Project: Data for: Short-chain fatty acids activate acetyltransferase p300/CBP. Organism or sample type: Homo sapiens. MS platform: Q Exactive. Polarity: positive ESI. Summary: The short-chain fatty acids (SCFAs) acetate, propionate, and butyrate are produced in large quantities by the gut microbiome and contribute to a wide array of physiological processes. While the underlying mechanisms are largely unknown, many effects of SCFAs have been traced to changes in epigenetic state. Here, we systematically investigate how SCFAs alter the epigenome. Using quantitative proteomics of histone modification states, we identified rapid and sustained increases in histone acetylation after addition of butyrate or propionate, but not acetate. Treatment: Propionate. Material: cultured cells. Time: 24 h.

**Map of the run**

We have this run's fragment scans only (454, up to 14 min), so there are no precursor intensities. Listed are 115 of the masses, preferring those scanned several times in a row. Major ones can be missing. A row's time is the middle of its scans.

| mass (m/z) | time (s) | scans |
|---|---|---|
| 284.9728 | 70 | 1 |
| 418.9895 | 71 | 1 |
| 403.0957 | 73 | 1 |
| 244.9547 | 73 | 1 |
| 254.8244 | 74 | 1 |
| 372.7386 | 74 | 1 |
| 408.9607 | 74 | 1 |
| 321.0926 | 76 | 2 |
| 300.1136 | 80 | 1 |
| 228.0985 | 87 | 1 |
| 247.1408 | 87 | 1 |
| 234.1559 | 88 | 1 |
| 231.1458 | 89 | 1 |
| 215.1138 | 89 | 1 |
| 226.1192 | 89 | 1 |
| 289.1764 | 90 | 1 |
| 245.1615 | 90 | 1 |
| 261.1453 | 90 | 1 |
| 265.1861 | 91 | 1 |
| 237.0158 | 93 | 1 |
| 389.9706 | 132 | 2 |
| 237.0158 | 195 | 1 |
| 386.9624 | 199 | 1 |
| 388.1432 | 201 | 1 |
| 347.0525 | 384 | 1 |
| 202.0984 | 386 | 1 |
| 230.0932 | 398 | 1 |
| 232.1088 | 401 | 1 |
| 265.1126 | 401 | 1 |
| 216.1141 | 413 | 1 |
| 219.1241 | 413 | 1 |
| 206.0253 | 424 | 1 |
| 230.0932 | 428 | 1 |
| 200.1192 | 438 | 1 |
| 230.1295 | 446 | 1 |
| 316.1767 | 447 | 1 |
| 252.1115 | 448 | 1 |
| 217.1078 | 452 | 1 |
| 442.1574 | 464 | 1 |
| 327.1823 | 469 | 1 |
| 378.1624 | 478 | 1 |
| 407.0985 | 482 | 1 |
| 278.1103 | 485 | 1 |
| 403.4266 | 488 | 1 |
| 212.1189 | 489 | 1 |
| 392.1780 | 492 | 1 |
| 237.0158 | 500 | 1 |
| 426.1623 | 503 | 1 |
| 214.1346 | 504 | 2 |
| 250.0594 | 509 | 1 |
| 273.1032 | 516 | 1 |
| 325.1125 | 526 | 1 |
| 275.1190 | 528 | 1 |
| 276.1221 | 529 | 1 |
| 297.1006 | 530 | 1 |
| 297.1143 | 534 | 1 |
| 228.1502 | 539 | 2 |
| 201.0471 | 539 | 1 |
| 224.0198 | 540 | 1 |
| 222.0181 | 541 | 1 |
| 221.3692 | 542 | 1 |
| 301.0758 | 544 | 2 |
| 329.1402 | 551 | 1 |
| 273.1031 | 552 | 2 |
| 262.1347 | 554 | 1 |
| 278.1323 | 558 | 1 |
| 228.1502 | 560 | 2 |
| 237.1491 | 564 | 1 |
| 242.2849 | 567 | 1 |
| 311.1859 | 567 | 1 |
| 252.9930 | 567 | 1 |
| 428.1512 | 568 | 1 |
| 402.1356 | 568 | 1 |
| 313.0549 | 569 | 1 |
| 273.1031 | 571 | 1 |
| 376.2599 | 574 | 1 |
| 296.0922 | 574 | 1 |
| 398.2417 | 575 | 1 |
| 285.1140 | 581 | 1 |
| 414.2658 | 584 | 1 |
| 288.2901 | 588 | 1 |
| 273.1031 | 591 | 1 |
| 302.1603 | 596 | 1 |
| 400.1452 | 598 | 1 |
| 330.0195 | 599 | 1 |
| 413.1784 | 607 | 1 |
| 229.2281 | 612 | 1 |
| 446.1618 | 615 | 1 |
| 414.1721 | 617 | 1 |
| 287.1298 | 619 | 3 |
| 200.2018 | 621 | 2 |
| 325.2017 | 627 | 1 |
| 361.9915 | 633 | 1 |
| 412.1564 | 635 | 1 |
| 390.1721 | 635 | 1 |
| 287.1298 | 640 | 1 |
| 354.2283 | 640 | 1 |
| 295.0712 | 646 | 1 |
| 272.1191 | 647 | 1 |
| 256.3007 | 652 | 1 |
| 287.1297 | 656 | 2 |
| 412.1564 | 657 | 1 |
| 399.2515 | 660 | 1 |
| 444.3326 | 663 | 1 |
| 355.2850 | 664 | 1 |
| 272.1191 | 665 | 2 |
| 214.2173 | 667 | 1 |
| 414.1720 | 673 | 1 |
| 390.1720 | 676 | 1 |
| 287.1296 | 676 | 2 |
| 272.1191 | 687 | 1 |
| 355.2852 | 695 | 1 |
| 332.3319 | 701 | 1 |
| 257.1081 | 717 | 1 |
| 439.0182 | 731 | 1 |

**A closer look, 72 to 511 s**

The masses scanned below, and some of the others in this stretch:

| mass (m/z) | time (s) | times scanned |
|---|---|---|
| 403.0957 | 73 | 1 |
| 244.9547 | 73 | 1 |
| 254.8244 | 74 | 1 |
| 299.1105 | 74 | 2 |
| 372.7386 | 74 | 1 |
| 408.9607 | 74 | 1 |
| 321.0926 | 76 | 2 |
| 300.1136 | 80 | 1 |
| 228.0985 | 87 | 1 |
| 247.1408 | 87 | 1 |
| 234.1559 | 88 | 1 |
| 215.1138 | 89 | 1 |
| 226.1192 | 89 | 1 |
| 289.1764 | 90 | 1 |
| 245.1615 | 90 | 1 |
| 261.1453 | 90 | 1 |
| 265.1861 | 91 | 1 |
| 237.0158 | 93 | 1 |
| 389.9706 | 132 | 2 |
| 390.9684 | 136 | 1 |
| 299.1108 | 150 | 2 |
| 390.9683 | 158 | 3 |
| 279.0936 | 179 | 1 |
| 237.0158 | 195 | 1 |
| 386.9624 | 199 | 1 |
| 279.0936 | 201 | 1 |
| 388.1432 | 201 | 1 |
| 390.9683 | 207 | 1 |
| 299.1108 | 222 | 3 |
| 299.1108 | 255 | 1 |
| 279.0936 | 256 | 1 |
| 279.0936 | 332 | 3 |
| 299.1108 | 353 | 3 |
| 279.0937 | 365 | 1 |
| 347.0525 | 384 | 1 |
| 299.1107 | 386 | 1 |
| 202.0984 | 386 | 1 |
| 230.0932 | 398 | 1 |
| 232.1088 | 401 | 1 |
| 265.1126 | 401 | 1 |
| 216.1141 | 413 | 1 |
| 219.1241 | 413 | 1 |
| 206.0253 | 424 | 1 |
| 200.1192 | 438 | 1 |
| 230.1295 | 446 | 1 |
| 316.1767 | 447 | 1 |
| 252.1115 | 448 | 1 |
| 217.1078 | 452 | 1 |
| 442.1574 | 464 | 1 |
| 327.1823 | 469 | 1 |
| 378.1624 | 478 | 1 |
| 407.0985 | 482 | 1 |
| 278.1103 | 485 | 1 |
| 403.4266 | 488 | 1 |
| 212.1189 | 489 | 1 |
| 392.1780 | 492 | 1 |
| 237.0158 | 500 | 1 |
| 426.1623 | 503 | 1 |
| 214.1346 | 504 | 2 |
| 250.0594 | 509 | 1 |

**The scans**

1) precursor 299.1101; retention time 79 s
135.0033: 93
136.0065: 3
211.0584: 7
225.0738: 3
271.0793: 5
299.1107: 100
Best ion formula, uncertain: C12H20NaO7+. A better scan would help confirm this.

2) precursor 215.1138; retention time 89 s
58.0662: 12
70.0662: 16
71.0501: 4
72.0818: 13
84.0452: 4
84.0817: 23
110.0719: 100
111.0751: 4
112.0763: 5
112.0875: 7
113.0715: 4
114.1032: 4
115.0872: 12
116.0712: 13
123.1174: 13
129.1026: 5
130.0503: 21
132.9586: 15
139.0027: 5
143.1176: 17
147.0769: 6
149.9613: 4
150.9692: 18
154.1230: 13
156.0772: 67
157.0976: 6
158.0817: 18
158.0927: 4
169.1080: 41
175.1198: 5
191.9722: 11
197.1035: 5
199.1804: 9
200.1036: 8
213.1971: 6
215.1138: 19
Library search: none. No formula scored well. Neutral losses: CH2O2 to 169.1080. Small ions: 158.0817 C7H12NO3+, 156.0772 C6H10N3O2+, 130.0503 C5H8NO3+, 116.0712 C5H10NO2+, 110.0719 C5H8N3+.

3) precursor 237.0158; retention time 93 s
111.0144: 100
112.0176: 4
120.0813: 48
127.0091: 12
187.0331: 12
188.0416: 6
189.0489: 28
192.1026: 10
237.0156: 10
C10H9N2OS2+; most likely C10H8N2OS2 as [M+H]+. No structure assigned. Likely class: Pyridines and derivatives.
Candidates for C10H8N2OS2 [M+H]+, with the chance of each:
2-pyridin-2-ylsulfinylsulfanylpyridine, [O-][S+](Sc1ccccn1)c1ccccn1: 43%
1-oxido-2-(pyridin-2-yldisulfanyl)pyridin-1-ium, [O-][n+]1ccccc1SSc1ccccn1: 7%
4-pyridin-4-ylsulfinylsulfanylpyridine, O=S(Sc1ccncc1)c1ccncc1: 4%
something else: 46%

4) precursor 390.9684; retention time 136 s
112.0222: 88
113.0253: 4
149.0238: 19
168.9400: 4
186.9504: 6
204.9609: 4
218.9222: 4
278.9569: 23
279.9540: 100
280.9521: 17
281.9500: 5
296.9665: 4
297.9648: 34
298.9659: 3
Reads as inorganic or metal-containing ion.

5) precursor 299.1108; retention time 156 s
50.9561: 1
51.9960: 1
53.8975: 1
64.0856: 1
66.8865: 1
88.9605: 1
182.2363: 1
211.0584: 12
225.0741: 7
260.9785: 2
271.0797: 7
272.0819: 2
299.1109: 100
[M+Na]+ of C12H20O7; best candidate, uncertain: Triethyl citrate, CCOC(=O)CC(O)(CC(=O)OCC)C(=O)OCC. Likely class: Carboxylic acids and derivatives. A better scan would help confirm this.
Candidates for C12H20O7 [M+Na]+, with the chance of each:
Triethyl citrate, CCOC(=O)CC(O)(CC(=O)OCC)C(=O)OCC: 51%
something else: 49%

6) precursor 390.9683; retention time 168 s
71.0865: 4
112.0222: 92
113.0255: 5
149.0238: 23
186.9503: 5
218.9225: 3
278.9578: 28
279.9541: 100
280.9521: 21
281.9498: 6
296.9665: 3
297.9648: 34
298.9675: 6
Reads as inorganic or metal-containing ion.

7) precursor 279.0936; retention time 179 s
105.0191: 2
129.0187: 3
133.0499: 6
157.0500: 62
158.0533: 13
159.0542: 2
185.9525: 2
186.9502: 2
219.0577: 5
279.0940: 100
Best ion formula, uncertain: C18H16OP+.

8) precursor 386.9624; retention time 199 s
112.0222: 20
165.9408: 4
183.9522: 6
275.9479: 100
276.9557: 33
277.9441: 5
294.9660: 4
Reads as inorganic or metal-containing ion.

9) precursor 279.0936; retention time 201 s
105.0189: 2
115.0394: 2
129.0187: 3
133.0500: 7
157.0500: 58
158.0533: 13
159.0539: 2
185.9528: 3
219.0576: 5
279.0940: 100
Best ion formula, uncertain: C18H16OP+.

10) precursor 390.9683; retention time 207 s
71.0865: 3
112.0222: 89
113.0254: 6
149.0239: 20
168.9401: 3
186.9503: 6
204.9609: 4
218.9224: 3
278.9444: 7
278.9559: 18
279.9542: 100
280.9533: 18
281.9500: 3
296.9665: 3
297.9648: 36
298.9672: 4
Reads as inorganic or metal-containing ion.

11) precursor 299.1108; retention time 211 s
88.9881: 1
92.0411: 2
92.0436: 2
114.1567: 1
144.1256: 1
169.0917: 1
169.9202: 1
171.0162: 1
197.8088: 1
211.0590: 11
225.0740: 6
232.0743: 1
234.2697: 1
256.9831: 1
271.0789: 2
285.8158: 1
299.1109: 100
[M+Na]+ of C12H20O7; best candidate, uncertain: Triethyl citrate, CCOC(=O)CC(O)(CC(=O)OCC)C(=O)OCC.

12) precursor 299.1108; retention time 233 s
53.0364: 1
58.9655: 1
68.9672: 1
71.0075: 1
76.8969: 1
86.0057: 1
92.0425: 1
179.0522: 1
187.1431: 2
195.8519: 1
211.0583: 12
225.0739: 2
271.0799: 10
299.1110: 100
[M+Na]+ of C12H20O7, probably Triethyl citrate, CCOC(=O)CC(O)(CC(=O)OCC)C(=O)OCC. Likely class: Carboxylic acids and derivatives. A better scan would help confirm this.
Candidates for C12H20O7 [M+Na]+, with the chance of each:
Triethyl citrate, CCOC(=O)CC(O)(CC(=O)OCC)C(=O)OCC: 83%
something else: 17%

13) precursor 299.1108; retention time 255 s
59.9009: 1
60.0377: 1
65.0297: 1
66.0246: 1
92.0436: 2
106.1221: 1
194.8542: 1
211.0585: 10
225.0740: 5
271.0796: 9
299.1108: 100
[M+Na]+ of C12H20O7, probably Triethyl citrate, CCOC(=O)CC(O)(CC(=O)OCC)C(=O)OCC. Likely class: Carboxylic acids and derivatives.
Candidates for C12H20O7 [M+Na]+, with the chance of each:
Triethyl citrate, CCOC(=O)CC(O)(CC(=O)OCC)C(=O)OCC: 90%
something else: 10%

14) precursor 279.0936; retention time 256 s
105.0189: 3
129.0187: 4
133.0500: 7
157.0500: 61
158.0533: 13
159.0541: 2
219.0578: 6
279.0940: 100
Best ion formula, uncertain: C18H16OP+.

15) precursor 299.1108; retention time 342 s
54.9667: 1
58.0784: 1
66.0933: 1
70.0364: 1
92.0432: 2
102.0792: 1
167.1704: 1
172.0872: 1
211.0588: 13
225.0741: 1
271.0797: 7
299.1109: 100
[M+Na]+ of C12H20O7, probably Triethyl citrate, CCOC(=O)CC(O)(CC(=O)OCC)C(=O)OCC. Likely class: Carboxylic acids and derivatives.
Candidates for C12H20O7 [M+Na]+, with the chance of each:
Triethyl citrate, CCOC(=O)CC(O)(CC(=O)OCC)C(=O)OCC: 89%
something else: 11%

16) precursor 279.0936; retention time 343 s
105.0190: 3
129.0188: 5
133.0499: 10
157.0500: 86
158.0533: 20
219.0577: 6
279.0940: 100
Best ion formula, uncertain: C18H16OP+. Much of the strong signal is not assigned to this ion.

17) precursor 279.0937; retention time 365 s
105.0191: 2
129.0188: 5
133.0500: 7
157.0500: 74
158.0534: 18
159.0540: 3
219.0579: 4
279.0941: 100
Best ion formula, uncertain: C18H16OP+.

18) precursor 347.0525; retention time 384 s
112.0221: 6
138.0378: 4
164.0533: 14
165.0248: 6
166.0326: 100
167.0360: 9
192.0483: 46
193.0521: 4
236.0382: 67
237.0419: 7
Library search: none. Formula candidates: C16H15N2O3S2+ 0.17.

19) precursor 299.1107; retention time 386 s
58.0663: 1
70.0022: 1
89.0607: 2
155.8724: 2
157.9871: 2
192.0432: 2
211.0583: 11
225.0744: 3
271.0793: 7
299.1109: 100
[M+Na]+ of C12H20O7, probably Triethyl citrate, CCOC(=O)CC(O)(CC(=O)OCC)C(=O)OCC. Likely class: Carboxylic acids and derivatives.
Candidates for C12H20O7 [M+Na]+, with the chance of each:
Triethyl citrate, CCOC(=O)CC(O)(CC(=O)OCC)C(=O)OCC: 89%
something else: 11%

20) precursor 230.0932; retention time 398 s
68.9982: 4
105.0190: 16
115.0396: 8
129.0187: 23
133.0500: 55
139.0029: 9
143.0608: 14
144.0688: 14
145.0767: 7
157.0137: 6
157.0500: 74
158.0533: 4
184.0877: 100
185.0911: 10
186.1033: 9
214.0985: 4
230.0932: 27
C12H12N3O2+; most likely C12H11N3O2 as [M+H]+. No structure assigned. Much of the strong signal is not assigned to this ion.

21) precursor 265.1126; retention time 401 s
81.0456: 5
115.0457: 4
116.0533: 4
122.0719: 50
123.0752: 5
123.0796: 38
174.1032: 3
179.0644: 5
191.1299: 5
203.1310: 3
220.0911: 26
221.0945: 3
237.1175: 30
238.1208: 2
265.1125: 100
Composition C12H17N4OS+; not identified further. A better scan would help confirm this.

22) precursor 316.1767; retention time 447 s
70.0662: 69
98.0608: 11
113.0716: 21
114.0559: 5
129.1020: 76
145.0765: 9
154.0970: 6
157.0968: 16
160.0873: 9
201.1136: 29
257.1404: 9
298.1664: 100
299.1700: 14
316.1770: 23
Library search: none. No formula scored well. Neutral losses: H2O to 298.1664. Small ions: 160.0873 C9H10N3+, 145.0765 C9H9N2+, 113.0716 C5H9N2O+, 98.0608 C5H8NO+.

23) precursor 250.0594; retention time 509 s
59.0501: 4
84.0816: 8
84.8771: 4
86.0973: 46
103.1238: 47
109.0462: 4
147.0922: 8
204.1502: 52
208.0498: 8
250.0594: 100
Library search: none. No formula scored well. Neutral losses: C2H2O to 208.0498.

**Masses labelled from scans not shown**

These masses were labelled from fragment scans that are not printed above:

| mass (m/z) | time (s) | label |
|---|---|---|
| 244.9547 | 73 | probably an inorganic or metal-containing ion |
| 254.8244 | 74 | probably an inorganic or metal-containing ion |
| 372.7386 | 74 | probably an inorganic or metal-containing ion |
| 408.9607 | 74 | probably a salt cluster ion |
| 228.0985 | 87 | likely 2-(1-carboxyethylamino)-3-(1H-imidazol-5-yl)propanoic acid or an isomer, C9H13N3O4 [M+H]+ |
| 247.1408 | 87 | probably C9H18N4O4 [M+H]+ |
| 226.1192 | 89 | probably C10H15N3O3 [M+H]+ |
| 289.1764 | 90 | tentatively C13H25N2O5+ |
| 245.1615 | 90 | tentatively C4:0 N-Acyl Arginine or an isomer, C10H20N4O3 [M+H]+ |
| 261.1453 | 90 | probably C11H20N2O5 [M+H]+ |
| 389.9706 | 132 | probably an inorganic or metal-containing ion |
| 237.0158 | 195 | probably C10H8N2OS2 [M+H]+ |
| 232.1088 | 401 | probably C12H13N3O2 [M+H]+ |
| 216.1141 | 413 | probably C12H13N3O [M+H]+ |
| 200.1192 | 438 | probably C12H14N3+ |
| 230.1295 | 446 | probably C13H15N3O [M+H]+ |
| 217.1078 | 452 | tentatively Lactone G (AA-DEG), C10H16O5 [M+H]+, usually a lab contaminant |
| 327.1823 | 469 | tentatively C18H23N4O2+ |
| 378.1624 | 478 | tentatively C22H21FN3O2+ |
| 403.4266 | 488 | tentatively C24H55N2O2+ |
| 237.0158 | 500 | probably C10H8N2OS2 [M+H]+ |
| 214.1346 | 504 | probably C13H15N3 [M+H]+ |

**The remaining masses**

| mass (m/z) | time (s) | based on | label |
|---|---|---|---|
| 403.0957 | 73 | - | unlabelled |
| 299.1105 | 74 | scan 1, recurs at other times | tentatively C12H20NaO7+ (perhaps background, or a peak's tail) |
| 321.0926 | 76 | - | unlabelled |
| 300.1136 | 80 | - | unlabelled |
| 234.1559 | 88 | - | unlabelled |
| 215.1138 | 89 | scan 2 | unlabelled |
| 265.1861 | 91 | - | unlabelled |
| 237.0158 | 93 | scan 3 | probably C10H8N2OS2 [M+H]+ |
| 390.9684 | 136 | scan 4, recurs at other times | probably an inorganic or metal-containing ion (perhaps background, or a peak's tail) |
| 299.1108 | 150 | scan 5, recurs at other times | tentatively Triethyl citrate, C12H20O7 [M+Na]+, usually a lab contaminant (perhaps background, or a peak's tail) |
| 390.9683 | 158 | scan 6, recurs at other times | probably an inorganic or metal-containing ion (perhaps background, or a peak's tail) |
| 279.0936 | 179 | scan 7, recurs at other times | tentatively C18H16OP+ (perhaps background, or a peak's tail) |
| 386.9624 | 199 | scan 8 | probably an inorganic or metal-containing ion |
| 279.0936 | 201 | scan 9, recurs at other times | tentatively C18H16OP+ (perhaps background, or a peak's tail) |
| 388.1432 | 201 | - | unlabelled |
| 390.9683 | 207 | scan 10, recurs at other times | probably an inorganic or metal-containing ion (perhaps background, or a peak's tail) |
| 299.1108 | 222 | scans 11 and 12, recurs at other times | likely Triethyl citrate, C12H20O7 [M+Na]+, usually a lab contaminant (perhaps background, or a peak's tail) |
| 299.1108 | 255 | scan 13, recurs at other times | likely Triethyl citrate, C12H20O7 [M+Na]+, usually a lab contaminant (perhaps background, or a peak's tail) |
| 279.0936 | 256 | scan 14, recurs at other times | tentatively C18H16OP+ (perhaps background, or a peak's tail) |
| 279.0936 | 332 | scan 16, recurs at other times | tentatively C18H16OP+ (the spectrum may be mixed) (perhaps background, or a peak's tail) |
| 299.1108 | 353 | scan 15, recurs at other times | likely Triethyl citrate, C12H20O7 [M+Na]+, usually a lab contaminant (perhaps background, or a peak's tail) |
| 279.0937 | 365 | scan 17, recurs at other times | tentatively C18H16OP+ (perhaps background, or a peak's tail) |
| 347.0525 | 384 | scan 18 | unlabelled |
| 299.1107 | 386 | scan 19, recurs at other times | likely Triethyl citrate, C12H20O7 [M+Na]+, usually a lab contaminant (perhaps background, or a peak's tail) |
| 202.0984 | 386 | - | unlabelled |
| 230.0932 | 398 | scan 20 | probably C12H11N3O2 [M+H]+ (the spectrum may be mixed) |
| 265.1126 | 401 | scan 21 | probably C12H17N4OS+ |
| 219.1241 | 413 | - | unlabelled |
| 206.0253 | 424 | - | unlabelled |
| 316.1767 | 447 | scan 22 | unlabelled |
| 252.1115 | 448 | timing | probably [M+Na]+ of the molecule that gives 230.1295 (C13H15N3O) |
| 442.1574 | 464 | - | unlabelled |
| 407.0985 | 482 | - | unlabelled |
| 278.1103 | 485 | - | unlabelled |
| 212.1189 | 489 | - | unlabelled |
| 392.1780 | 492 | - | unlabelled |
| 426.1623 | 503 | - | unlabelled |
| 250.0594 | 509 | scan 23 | unlabelled |

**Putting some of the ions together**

- At 446 s, 2 masses probably come from one molecule, C13H15N3O: 230.1295 [M+H]+ and 252.1115 [M+Na]+.